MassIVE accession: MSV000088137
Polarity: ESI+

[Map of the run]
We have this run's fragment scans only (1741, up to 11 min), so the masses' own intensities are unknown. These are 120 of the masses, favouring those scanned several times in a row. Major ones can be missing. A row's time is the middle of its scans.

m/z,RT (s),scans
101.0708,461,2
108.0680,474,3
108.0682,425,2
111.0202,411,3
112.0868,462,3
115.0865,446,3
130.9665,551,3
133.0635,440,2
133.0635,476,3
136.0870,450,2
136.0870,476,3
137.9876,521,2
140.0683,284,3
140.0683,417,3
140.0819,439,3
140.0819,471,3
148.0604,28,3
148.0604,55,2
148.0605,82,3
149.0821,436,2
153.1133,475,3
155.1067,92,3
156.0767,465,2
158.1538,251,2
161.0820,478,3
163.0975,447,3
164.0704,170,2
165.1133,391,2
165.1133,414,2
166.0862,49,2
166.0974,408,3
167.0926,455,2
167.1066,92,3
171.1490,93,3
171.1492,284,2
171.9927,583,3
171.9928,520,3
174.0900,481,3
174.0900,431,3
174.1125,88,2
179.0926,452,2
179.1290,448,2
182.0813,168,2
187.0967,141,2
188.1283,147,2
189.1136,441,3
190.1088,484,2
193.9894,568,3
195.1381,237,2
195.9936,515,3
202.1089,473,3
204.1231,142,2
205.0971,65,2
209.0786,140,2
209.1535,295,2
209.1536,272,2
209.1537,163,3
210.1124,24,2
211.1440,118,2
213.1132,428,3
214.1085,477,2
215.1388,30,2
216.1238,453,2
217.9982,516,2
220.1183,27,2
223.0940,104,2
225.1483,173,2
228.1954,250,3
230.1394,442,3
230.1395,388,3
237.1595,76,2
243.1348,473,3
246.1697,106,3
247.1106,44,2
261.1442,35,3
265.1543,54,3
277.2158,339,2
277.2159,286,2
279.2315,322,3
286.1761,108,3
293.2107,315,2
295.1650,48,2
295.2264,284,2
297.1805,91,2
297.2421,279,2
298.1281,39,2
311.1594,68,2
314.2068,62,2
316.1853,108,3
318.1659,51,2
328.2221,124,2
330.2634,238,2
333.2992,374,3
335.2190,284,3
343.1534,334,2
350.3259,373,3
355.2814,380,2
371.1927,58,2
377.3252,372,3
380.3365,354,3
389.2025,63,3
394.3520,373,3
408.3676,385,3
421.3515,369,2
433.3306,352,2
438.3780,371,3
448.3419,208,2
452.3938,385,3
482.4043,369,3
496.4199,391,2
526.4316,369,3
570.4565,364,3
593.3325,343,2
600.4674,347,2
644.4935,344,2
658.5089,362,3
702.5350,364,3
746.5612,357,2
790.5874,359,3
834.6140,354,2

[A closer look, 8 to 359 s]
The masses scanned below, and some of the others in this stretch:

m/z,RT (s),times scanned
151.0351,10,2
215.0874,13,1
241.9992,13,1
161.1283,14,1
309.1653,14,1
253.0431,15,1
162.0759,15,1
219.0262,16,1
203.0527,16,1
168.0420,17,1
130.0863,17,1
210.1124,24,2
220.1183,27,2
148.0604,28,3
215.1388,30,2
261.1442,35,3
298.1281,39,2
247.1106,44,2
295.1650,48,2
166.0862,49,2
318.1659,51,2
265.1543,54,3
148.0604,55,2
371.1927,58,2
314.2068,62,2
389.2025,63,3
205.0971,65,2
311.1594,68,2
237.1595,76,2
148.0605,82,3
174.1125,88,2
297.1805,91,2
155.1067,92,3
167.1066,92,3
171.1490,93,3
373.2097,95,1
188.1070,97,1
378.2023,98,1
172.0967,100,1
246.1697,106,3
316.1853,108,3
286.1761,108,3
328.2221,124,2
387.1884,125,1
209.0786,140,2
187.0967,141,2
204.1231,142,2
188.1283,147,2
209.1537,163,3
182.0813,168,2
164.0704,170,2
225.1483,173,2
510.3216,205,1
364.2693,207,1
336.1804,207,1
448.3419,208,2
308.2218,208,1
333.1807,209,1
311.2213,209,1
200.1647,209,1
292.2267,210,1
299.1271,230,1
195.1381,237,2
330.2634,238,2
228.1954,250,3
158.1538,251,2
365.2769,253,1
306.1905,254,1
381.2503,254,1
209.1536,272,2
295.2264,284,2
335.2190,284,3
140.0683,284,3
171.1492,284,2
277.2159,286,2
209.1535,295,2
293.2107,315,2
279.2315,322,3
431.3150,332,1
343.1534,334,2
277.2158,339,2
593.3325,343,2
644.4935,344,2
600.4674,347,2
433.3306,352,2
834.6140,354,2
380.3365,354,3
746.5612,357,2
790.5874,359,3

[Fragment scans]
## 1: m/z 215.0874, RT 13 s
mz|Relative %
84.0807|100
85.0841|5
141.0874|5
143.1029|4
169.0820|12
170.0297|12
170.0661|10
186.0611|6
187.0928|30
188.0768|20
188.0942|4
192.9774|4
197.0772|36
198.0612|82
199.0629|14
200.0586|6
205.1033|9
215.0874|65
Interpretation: Mass differences fit NH3 to 198.0612, H2O to 197.0772, HCN to 188.0768, CO to 187.0928.

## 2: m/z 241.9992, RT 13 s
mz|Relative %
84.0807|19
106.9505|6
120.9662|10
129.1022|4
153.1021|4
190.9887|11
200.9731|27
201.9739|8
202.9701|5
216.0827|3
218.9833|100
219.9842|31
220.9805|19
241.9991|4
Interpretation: Likely inorganic or metal-containing ion.

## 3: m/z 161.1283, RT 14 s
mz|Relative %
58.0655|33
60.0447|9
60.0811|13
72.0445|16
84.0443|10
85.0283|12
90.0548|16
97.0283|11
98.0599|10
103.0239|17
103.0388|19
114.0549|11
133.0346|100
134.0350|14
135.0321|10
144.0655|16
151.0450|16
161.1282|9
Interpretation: Composition C7H17N2O2+; not identified further. Much of the strong signal is not assigned to this ion.

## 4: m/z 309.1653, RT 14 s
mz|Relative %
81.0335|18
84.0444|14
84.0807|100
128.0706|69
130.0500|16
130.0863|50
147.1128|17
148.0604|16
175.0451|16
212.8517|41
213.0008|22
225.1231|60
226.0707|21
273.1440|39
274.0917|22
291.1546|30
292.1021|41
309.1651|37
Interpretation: [M+H]+ of C12H24N2O7, probably fructosyl-lysine, NC(CCCCNCC(=O)C(O)C(O)C(O)CO)C(=O)O. Class: Carboxylic acids and derivatives.
Chance of each structure for C12H24N2O7 [M+H]+: fructosyl-lysine, NC(CCCCNCC(=O)C(O)C(O)C(O)CO)C(=O)O, p=75%; not listed, p=25%
Peak formulas, by exact mass: 309.1651 = C12H25N2O7+ precursor; 291.1546 = C12H23N2O6+; 273.1440 = C12H21N2O5+; 225.1231 = C11H17N2O3+; 148.0604 = C5H10NO4+; 147.1128 = C6H15N2O2+ (*NCCCCC(N)C(=O)O); 130.0863 = C6H12NO2+ (*CCCCC(N)C(=O)O); 130.0500 = C5H8NO3+; 128.0706 = C6H10NO2+; 84.0807 = C5H10N+; 84.0444 = C4H6NO+; 81.0335 = C5H5O+

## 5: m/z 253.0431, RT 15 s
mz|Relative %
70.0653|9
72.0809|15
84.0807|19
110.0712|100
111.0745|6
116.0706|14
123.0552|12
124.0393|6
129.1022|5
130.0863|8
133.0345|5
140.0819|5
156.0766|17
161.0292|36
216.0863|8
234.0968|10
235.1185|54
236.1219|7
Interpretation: Fragments with one fitting formula: 124.0393 C6H6NO2+, 123.0552 C6H7N2O+, 70.0653 C4H8N+.

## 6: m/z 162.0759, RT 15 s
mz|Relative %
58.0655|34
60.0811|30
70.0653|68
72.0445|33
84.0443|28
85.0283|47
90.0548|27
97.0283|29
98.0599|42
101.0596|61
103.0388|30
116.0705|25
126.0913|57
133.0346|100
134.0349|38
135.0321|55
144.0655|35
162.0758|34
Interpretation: Ion C6H12NO4+, likely [M+H]+ of C6H11NO4; structure open.
Peak formulas, by exact mass: 162.0758 = C6H12NO4+ precursor; 144.0655 = C6H10NO3+; 116.0705 = C5H10NO2+; 103.0388 = C4H7O3+; 101.0596 = C5H9O2+; 98.0599 = C5H8NO+; 97.0283 = C5H5O2+; 90.0548 = C3H8NO2+; 85.0283 = C4H5O2+; 84.0443 = C4H6NO+; 72.0445 = C3H6NO+; 70.0653 = C4H8N+; 60.0811 = C3H10N+; 58.0655 = C3H8N+

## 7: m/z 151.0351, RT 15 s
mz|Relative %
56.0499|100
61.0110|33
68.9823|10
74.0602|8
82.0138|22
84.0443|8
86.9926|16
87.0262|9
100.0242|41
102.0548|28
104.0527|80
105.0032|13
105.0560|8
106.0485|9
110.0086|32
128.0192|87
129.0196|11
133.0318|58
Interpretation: Likely magnesium adduct ion: MgC5H7N2O2+. This scan alone may not settle the call.

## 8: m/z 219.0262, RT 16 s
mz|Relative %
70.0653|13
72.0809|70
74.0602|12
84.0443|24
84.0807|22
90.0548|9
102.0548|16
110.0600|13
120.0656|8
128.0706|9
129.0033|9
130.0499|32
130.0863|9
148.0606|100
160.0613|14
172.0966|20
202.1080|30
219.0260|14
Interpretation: Fragments with one fitting formula: 130.0499 C5H8NO3+, 102.0548 C4H8NO2+, 90.0548 C3H8NO2+, 84.0443 C4H6NO+, 74.0602 C3H8NO+, 70.0653 C4H8N+. Often a marker: 84.0443 (glutamate or glutamine fragment); isomers are possible.

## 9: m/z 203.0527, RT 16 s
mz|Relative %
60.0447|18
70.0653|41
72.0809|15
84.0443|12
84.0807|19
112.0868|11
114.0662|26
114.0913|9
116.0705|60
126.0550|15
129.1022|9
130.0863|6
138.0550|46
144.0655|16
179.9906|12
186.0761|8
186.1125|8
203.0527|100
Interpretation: Fragments with one fitting formula: 138.0550 C7H8NO2+, 126.0550 C6H8NO2+, 84.0443 C4H6NO+, 60.0447 C2H6NO+. Often a marker: 84.0443 (glutamate or glutamine fragment); isomers are possible.

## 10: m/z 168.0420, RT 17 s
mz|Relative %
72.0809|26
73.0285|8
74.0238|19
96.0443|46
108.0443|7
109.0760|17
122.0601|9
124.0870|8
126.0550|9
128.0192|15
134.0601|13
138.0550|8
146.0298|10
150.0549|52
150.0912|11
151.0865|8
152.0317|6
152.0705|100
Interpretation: Composition C6H11KNO2+; not identified further. Another ion of the same compound would help confirm this.

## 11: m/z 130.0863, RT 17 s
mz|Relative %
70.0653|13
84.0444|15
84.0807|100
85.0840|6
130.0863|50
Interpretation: Tentatively Pipecolic acid, O=C(O)C1CCCCN1 (C6H11NO2, [M+H]+). Class: Carboxylic acids and derivatives.
Chance of each structure for C6H11NO2 [M+H]+: Pipecolic acid, O=C(O)C1CCCCN1, p=69%; not listed, p=31%
Peak formulas, by exact mass: 130.0863 = C6H12NO2+ precursor; 84.0807 = C5H10N+; 84.0444 = C4H6NO+; 70.0653 = C4H8N+

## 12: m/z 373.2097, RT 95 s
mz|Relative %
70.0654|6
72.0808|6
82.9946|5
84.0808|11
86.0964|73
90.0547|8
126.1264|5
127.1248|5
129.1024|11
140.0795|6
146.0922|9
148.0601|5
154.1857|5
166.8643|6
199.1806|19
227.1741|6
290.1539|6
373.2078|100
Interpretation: Fragments with one fitting formula: 146.0922 C5H12N3O2+, 129.1024 C6H13N2O+, 90.0547 C3H8NO2+, 86.0964 C5H12N+, 84.0808 C5H10N+, 72.0808 C4H10N+, 70.0654 C4H8N+. Often a marker: 86.0964 (leucine or isoleucine immonium); isomers are possible.

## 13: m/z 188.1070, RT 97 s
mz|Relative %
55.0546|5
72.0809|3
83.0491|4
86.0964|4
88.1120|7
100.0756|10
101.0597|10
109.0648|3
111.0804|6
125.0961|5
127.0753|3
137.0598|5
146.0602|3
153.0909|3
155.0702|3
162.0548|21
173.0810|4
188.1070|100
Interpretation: Tentative composition C12H14NO+. This scan alone may not settle the call.

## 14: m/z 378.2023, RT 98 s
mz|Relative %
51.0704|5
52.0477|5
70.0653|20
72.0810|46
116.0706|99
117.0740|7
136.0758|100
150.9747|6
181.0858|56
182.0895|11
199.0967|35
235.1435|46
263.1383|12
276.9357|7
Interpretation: Tentatively Tyr-Val-Pro, CC(C)C(NC(=O)C(N)Cc1ccc(O)cc1)C(=O)N1CCCC1C(=O)O or a related isomer (C19H27N3O5, [M+H]+). Class: Carboxylic acids and derivatives.
Peak formulas, by exact mass: 263.1383 = C14H19N2O3+; 235.1435 = C13H19N2O2+; 199.0967 = C10H15O4+; 181.0858 = C10H13O3+; 136.0758 = C8H10NO+; 116.0706 = C5H10NO2+; 72.0810 = C4H10N+; 70.0653 = C4H8N+

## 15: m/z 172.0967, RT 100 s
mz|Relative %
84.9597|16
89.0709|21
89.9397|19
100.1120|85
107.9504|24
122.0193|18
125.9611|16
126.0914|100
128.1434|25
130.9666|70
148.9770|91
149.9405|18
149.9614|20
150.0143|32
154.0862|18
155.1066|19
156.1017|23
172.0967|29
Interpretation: Ion C8H14NO3+, likely [M+H]+ of C8H13NO3; structure open.

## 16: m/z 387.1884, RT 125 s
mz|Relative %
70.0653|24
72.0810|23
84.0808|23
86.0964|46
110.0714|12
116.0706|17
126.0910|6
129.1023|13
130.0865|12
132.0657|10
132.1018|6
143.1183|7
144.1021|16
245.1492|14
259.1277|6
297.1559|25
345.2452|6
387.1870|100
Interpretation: Tentative composition C16H27N4O7+.
Peak formulas, by exact mass: 387.1870 = C16H27N4O7+ precursor; 297.1559 = C13H21N4O4+; 245.1492 = C11H21N2O4+; 144.1021 = C7H14NO2+; 143.1183 = C7H15N2O+; 132.1018 = C6H14NO2+; 132.0657 = C5H10NO3+; 130.0865 = C6H12NO2+; 129.1023 = C6H13N2O+; 126.0910 = C7H12NO+; 116.0706 = C5H10NO2+; 110.0714 = C5H8N3+; 86.0964 = C5H12N+; 84.0808 = C5H10N+; 72.0810 = C4H10N+; 70.0653 = C4H8N+

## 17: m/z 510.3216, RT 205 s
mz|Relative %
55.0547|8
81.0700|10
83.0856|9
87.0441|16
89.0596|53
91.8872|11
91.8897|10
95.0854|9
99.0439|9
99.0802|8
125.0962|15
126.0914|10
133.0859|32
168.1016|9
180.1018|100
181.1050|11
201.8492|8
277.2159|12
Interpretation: Tentative composition C31H44NO5+. This spectrum alone may not be enough to confirm it.
Peak formulas, by exact mass: 277.2159 = C18H29O2+; 180.1018 = C10H14NO2+; 168.1016 = C9H14NO2+; 126.0914 = C7H12NO+; 125.0962 = C8H13O+; 99.0802 = C6H11O+; 99.0439 = C5H7O2+; 95.0854 = C7H11+; 87.0441 = C4H7O2+; 83.0856 = C6H11+; 81.0700 = C6H9+; 55.0547 = C4H7+

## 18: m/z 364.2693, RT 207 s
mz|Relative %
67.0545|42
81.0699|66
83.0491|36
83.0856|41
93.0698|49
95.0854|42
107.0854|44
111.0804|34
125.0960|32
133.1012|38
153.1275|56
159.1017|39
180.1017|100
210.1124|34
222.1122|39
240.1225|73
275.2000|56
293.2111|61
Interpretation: Composition C18H38NO6+; not identified further. Class: Fatty Acyls.
Peak formulas, by exact mass: 293.2111 = C18H29O3+; 275.2000 = C18H27O2+; 180.1017 = C10H14NO2+; 159.1017 = C8H15O3+; 153.1275 = C10H17O+; 133.1012 = C10H13+; 125.0960 = C8H13O+; 111.0804 = C7H11O+; 107.0854 = C8H11+; 95.0854 = C7H11+; 93.0698 = C7H9+; 83.0856 = C6H11+; 83.0491 = C5H7O+; 81.0699 = C6H9+; 67.0545 = C5H7+

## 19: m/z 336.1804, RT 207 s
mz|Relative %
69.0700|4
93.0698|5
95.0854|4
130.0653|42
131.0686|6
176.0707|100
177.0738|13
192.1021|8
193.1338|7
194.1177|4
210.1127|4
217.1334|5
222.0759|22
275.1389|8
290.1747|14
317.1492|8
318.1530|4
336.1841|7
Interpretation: Ion C18H26NO5+, likely [M+H]+ of C18H25NO5; structure open. Class: Carboxylic acids and derivatives.
Chance of each structure for C18H25NO5 [M+H]+: CCCCCC(=O)CC(NC(Cc1ccccc1)C(=O)O)C(=O)O (in silico), p=17%; not listed, p=83%
Peak formulas, by exact mass: 336.1841 = C18H26NO5+ precursor; 290.1747 = C17H24NO3+; 222.0759 = C11H12NO4+; 192.1021 = C11H14NO2+; 176.0707 = C10H10NO2+; 130.0653 = C9H8N+; 95.0854 = C7H11+; 93.0698 = C7H9+; 69.0700 = C5H9+

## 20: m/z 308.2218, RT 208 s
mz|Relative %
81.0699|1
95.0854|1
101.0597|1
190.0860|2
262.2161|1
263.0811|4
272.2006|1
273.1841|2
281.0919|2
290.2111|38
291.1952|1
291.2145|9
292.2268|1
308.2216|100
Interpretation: Composition C18H30NO3+; not identified further.
Peak formulas, by exact mass: 308.2216 = C18H30NO3+ precursor; 290.2111 = C18H28NO2+; 273.1841 = C18H25O2+

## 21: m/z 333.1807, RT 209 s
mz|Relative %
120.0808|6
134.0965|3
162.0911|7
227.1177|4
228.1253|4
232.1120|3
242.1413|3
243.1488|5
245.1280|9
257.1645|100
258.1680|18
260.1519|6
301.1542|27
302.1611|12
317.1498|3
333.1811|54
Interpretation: Ion C18H25N2O4+, likely [M+H]+ of C18H24N2O4; structure open.
Peak formulas, by exact mass: 333.1811 = C18H25N2O4+ precursor; 301.1542 = C17H21N2O3+; 257.1645 = C16H21N2O+; 245.1280 = C14H17N2O2+; 243.1488 = C15H19N2O+; 162.0911 = C10H12NO+; 120.0808 = C8H10N+

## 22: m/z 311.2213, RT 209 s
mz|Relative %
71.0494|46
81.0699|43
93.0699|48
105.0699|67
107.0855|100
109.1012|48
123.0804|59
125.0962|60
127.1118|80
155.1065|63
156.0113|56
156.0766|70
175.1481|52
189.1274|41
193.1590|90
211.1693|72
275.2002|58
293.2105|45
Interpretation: Composition C18H31O4+; not identified further.
Peak formulas, by exact mass: 293.2105 = C18H29O3+; 275.2002 = C18H27O2+; 211.1693 = C13H23O2+; 193.1590 = C13H21O+; 175.1481 = C13H19+; 155.1065 = C9H15O2+; 127.1118 = C8H15O+; 125.0962 = C8H13O+; 123.0804 = C8H11O+; 109.1012 = C8H13+; 107.0855 = C8H11+; 105.0699 = C8H9+; 93.0699 = C7H9+; 81.0699 = C6H9+; 71.0494 = C4H7O+

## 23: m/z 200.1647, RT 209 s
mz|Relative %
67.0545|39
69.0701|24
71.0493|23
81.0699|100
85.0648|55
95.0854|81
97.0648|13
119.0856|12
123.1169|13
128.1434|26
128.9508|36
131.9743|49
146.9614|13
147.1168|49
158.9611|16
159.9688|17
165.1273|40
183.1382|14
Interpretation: Composition C11H22NO2+; not identified further.
Peak formulas, by exact mass: 183.1382 = C11H19O2+; 165.1273 = C11H17O+; 147.1168 = C11H15+; 123.1169 = C9H15+; 119.0856 = C9H11+; 97.0648 = C6H9O+; 95.0854 = C7H11+; 85.0648 = C5H9O+; 81.0699 = C6H9+; 71.0493 = C4H7O+; 69.0701 = C5H9+; 67.0545 = C5H7+

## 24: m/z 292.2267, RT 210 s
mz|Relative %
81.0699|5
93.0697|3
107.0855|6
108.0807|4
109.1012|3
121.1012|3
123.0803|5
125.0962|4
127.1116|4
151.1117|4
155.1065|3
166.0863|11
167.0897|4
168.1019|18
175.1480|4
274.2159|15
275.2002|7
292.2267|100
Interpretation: Ion C18H30NO2+, likely [M+H]+ of C18H29NO2; structure open.
Peak formulas, by exact mass: 292.2267 = C18H30NO2+ precursor; 275.2002 = C18H27O2+; 274.2159 = C18H28NO+; 175.1480 = C13H19+; 168.1019 = C9H14NO2+; 166.0863 = C9H12NO2+; 155.1065 = C9H15O2+; 151.1117 = C10H15O+; 127.1116 = C8H15O+; 125.0962 = C8H13O+; 123.0803 = C8H11O+; 121.1012 = C9H13+; 109.1012 = C8H13+; 108.0807 = C7H10N+; 107.0855 = C8H11+; 93.0697 = C7H9+; 81.0699 = C6H9+

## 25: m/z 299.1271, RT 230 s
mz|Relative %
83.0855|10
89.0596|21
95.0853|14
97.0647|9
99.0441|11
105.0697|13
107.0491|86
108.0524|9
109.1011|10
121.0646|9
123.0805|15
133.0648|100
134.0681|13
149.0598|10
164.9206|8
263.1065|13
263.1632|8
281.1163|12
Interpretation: [M+H]+ of C18H18O4, probably Enterolactone, O=C1OCC(Cc2cccc(O)c2)C1Cc1cccc(O)c1.
Chance of each structure for C18H18O4 [M+H]+: Enterolactone, O=C1OCC(Cc2cccc(O)c2)C1Cc1cccc(O)c1, p=78%; 4,5-bis[(3-hydroxyphenyl)methyl]oxolan-3-one, O=C1COC(Cc2cccc(O)c2)C1Cc1cccc(O)c1, p=8%; not listed, p=14%
Peak formulas, by exact mass: 281.1163 = C18H17O3+; 263.1065 = C18H15O2+; 149.0598 = C9H9O2+; 133.0648 = C9H9O+; 123.0805 = C8H11O+; 121.0646 = C8H9O+; 109.1011 = C8H13+; 107.0491 = C7H7O+ (*Cc1cccc(O)c1); 105.0697 = C8H9+; 99.0441 = C5H7O2+; 97.0647 = C6H9O+; 95.0853 = C7H11+; 83.0855 = C6H11+

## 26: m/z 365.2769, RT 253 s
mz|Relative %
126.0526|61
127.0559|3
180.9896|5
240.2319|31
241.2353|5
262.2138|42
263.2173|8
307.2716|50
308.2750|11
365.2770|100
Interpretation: [M+Na]+ of C19H38N2O3: Lauramidopropyl betaine, CCCCCCCCCCCC(=O)NCCC[N+](C)(C)CC(=O)[O-], or an isomer much like it. Class: Carboxylic acids and derivatives.
Peak formulas, by exact mass: 365.2770 = C19H38N2NaO3+ precursor; 307.2716 = C17H36N2NaO+; 262.2138 = C15H29NNaO+; 240.2319 = C15H30NO+; 126.0526 = C4H9NNaO2+

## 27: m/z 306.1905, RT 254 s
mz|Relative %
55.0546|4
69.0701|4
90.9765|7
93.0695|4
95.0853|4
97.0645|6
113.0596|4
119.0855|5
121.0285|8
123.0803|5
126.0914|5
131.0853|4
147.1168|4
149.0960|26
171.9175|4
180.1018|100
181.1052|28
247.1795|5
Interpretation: Tentative composition C14H28NO6+. Another ion of the same compound would help confirm this. Much of the strong signal is not assigned to this ion.

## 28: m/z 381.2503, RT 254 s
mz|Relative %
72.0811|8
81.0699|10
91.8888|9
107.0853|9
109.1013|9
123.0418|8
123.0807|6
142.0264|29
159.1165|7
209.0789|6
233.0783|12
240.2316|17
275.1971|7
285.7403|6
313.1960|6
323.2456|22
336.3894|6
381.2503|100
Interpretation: Elutes with scan 26, and the two masses fit one molecule, C19H38N2O3, as [M+Na]+ there and [M+K]+ here. Without that clue: Mass differences fit C2H8NO4P to 240.2316. Fragments with one fitting formula: 159.1165 C12H15+, 123.0807 C8H11O+, 109.1013 C8H13+, 107.0853 C8H11+, 81.0699 C6H9+, 72.0811 C4H10N+.

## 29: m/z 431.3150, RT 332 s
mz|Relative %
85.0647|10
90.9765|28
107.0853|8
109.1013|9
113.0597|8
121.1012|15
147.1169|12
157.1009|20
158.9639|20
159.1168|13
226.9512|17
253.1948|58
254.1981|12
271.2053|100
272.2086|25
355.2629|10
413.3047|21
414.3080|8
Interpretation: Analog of diosgenin (CC1CCC2(OC1)OC1CC3C4CC=C5CC(O)CCC5(C)C4CCC3(C)C1C2C); mass difference +15.9949, +O. (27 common, 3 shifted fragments) Formula C27H42O4, [M+H]+. The scaffold is a hypothesis.
Peak formulas, by exact mass: 271.2053 = C19H27O+; 253.1948 = C19H25+; 159.1168 = C12H15+; 157.1009 = C12H13+; 147.1169 = C11H15+; 121.1012 = C9H13+; 109.1013 = C8H13+; 107.0853 = C8H11+

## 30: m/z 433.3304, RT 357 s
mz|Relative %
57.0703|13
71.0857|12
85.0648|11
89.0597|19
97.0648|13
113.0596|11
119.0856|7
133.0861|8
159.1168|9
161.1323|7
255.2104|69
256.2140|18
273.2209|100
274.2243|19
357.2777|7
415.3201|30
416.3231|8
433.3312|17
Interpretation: Tentative composition C27H45O4+.
Peak formulas, by exact mass: 433.3312 = C27H45O4+ precursor; 415.3201 = C27H43O3+; 357.2777 = C24H37O2+; 273.2209 = C19H29O+; 255.2104 = C19H27+; 161.1323 = C12H17+; 159.1168 = C12H15+; 119.0856 = C9H11+; 113.0596 = C6H9O2+; 97.0648 = C6H9O+; 85.0648 = C5H9O+; 71.0857 = C5H11+; 57.0703 = C4H9+

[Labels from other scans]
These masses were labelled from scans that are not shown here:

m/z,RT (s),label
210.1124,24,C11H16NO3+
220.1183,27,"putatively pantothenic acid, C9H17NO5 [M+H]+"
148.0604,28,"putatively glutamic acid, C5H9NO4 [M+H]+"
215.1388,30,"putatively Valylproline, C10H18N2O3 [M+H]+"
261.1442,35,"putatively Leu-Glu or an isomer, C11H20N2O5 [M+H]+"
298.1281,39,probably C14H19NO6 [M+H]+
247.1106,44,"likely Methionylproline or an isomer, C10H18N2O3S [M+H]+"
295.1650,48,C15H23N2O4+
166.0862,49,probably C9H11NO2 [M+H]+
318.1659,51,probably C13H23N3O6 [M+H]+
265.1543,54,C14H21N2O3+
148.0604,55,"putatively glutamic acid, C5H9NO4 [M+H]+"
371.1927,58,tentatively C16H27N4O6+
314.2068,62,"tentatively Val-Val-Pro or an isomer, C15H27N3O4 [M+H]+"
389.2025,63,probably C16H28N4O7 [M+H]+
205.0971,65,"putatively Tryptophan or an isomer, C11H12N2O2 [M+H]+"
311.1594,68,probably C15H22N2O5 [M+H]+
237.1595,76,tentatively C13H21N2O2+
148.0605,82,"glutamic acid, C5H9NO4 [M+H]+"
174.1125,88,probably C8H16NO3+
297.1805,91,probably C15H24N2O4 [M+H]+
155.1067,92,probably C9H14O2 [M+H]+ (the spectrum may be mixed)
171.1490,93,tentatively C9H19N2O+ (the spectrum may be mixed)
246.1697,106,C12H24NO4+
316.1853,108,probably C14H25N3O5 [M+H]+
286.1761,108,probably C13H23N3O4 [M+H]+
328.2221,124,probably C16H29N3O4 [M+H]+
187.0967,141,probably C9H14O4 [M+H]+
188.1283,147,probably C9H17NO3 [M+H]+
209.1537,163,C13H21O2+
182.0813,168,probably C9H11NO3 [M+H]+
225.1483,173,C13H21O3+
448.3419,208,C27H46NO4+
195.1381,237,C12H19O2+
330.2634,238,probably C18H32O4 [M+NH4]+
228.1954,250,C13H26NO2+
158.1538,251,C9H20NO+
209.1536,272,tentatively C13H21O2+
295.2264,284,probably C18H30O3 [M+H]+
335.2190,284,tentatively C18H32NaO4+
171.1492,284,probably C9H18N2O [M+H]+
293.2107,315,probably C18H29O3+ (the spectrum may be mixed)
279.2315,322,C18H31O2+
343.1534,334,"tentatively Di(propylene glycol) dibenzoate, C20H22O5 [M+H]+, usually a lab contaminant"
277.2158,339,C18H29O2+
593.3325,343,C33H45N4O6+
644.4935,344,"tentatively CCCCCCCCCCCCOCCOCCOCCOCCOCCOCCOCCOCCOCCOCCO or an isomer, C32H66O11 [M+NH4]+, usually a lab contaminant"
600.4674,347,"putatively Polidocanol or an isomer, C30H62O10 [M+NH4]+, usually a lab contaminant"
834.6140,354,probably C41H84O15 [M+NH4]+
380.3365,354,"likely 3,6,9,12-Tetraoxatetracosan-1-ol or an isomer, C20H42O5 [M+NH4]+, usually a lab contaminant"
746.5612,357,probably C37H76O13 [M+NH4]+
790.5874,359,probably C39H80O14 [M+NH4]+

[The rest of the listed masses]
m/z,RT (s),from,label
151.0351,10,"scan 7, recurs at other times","probably a magnesium adduct ion (perhaps background, or a peak's tail)"
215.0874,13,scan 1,unknown
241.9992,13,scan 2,probably an inorganic or metal-containing ion
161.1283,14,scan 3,probably C7H17N2O2+ (the spectrum may be mixed)
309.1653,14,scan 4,"likely fructosyl-lysine, C12H24N2O7 [M+H]+"
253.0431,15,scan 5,unknown
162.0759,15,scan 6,probably C6H11NO4 [M+H]+
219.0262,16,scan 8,unknown
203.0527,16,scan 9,unknown
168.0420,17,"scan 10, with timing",probably [M+K]+ of the molecule that gives 130.0863 (tentatively Pipecolic acid)
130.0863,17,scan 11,"tentatively Pipecolic acid, C6H11NO2 [M+H]+"
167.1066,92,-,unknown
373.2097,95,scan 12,unknown
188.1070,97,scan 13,tentatively C12H14NO+
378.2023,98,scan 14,"tentatively Tyr-Val-Pro or an isomer, C19H27N3O5 [M+H]+"
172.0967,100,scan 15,probably C8H13NO3 [M+H]+
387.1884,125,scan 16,tentatively C16H27N4O7+
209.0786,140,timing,probably [M+Na]+ of the molecule that gives 187.0967 (C9H14O4)
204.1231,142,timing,probably [M+NH4]+ of the molecule that gives 187.0967 (C9H14O4)
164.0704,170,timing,probably [M+H-H2O]+ of the molecule that gives 182.0813 (C9H11NO3)
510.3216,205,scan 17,tentatively C31H44NO5+
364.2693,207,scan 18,C18H38NO6+
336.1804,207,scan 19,probably C18H25NO5 [M+H]+
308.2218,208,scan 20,C18H30NO3+
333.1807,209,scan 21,probably C18H24N2O4 [M+H]+
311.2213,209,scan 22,C18H31O4+
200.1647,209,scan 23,C11H22NO2+
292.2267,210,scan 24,probably C18H29NO2 [M+H]+
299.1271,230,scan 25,"likely Enterolactone, C18H18O4 [M+H]+"
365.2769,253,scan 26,"Lauramidopropyl betaine or an isomer, C19H38N2O3 [M+Na]+, usually a lab contaminant"
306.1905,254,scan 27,tentatively C14H28NO6+ (the spectrum may be mixed)
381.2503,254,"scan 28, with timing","probably [M+K]+ of the molecule that gives 365.2769 (Lauramidopropyl betaine or an isomer), usually a lab contaminant"
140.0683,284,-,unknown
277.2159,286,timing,probably [M+H-H2O]+ of the molecule that gives 295.2264 (C18H30O3)
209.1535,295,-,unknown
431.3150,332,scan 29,probably C27H42O4 [M+H]+
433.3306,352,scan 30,tentatively C27H45O4+

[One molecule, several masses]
- At 17 s, 2 masses probably come from one molecule, tentatively Pipecolic acid (C6H11NO2): 130.0863 [M+H]+ and 168.0420 [M+K]+.
- At 141 s, 3 masses probably come from one molecule, C9H14O4: 187.0967 [M+H]+, 209.0786 [M+Na]+ and 204.1231 [M+NH4]+.
- At 168 s, 2 masses probably come from one molecule, C9H11NO3: 182.0813 [M+H]+ and 164.0704 [M+H-H2O]+.
- At 253 s, 2 masses probably come from one molecule, Lauramidopropyl betaine or an isomer (C19H38N2O3), usually a lab contaminant: 365.2769 [M+Na]+ and 381.2503 [M+K]+.
- At 284 s, 2 masses probably come from one molecule, C18H30O3: 295.2264 [M+H]+ and 277.2159 [M+H-H2O]+.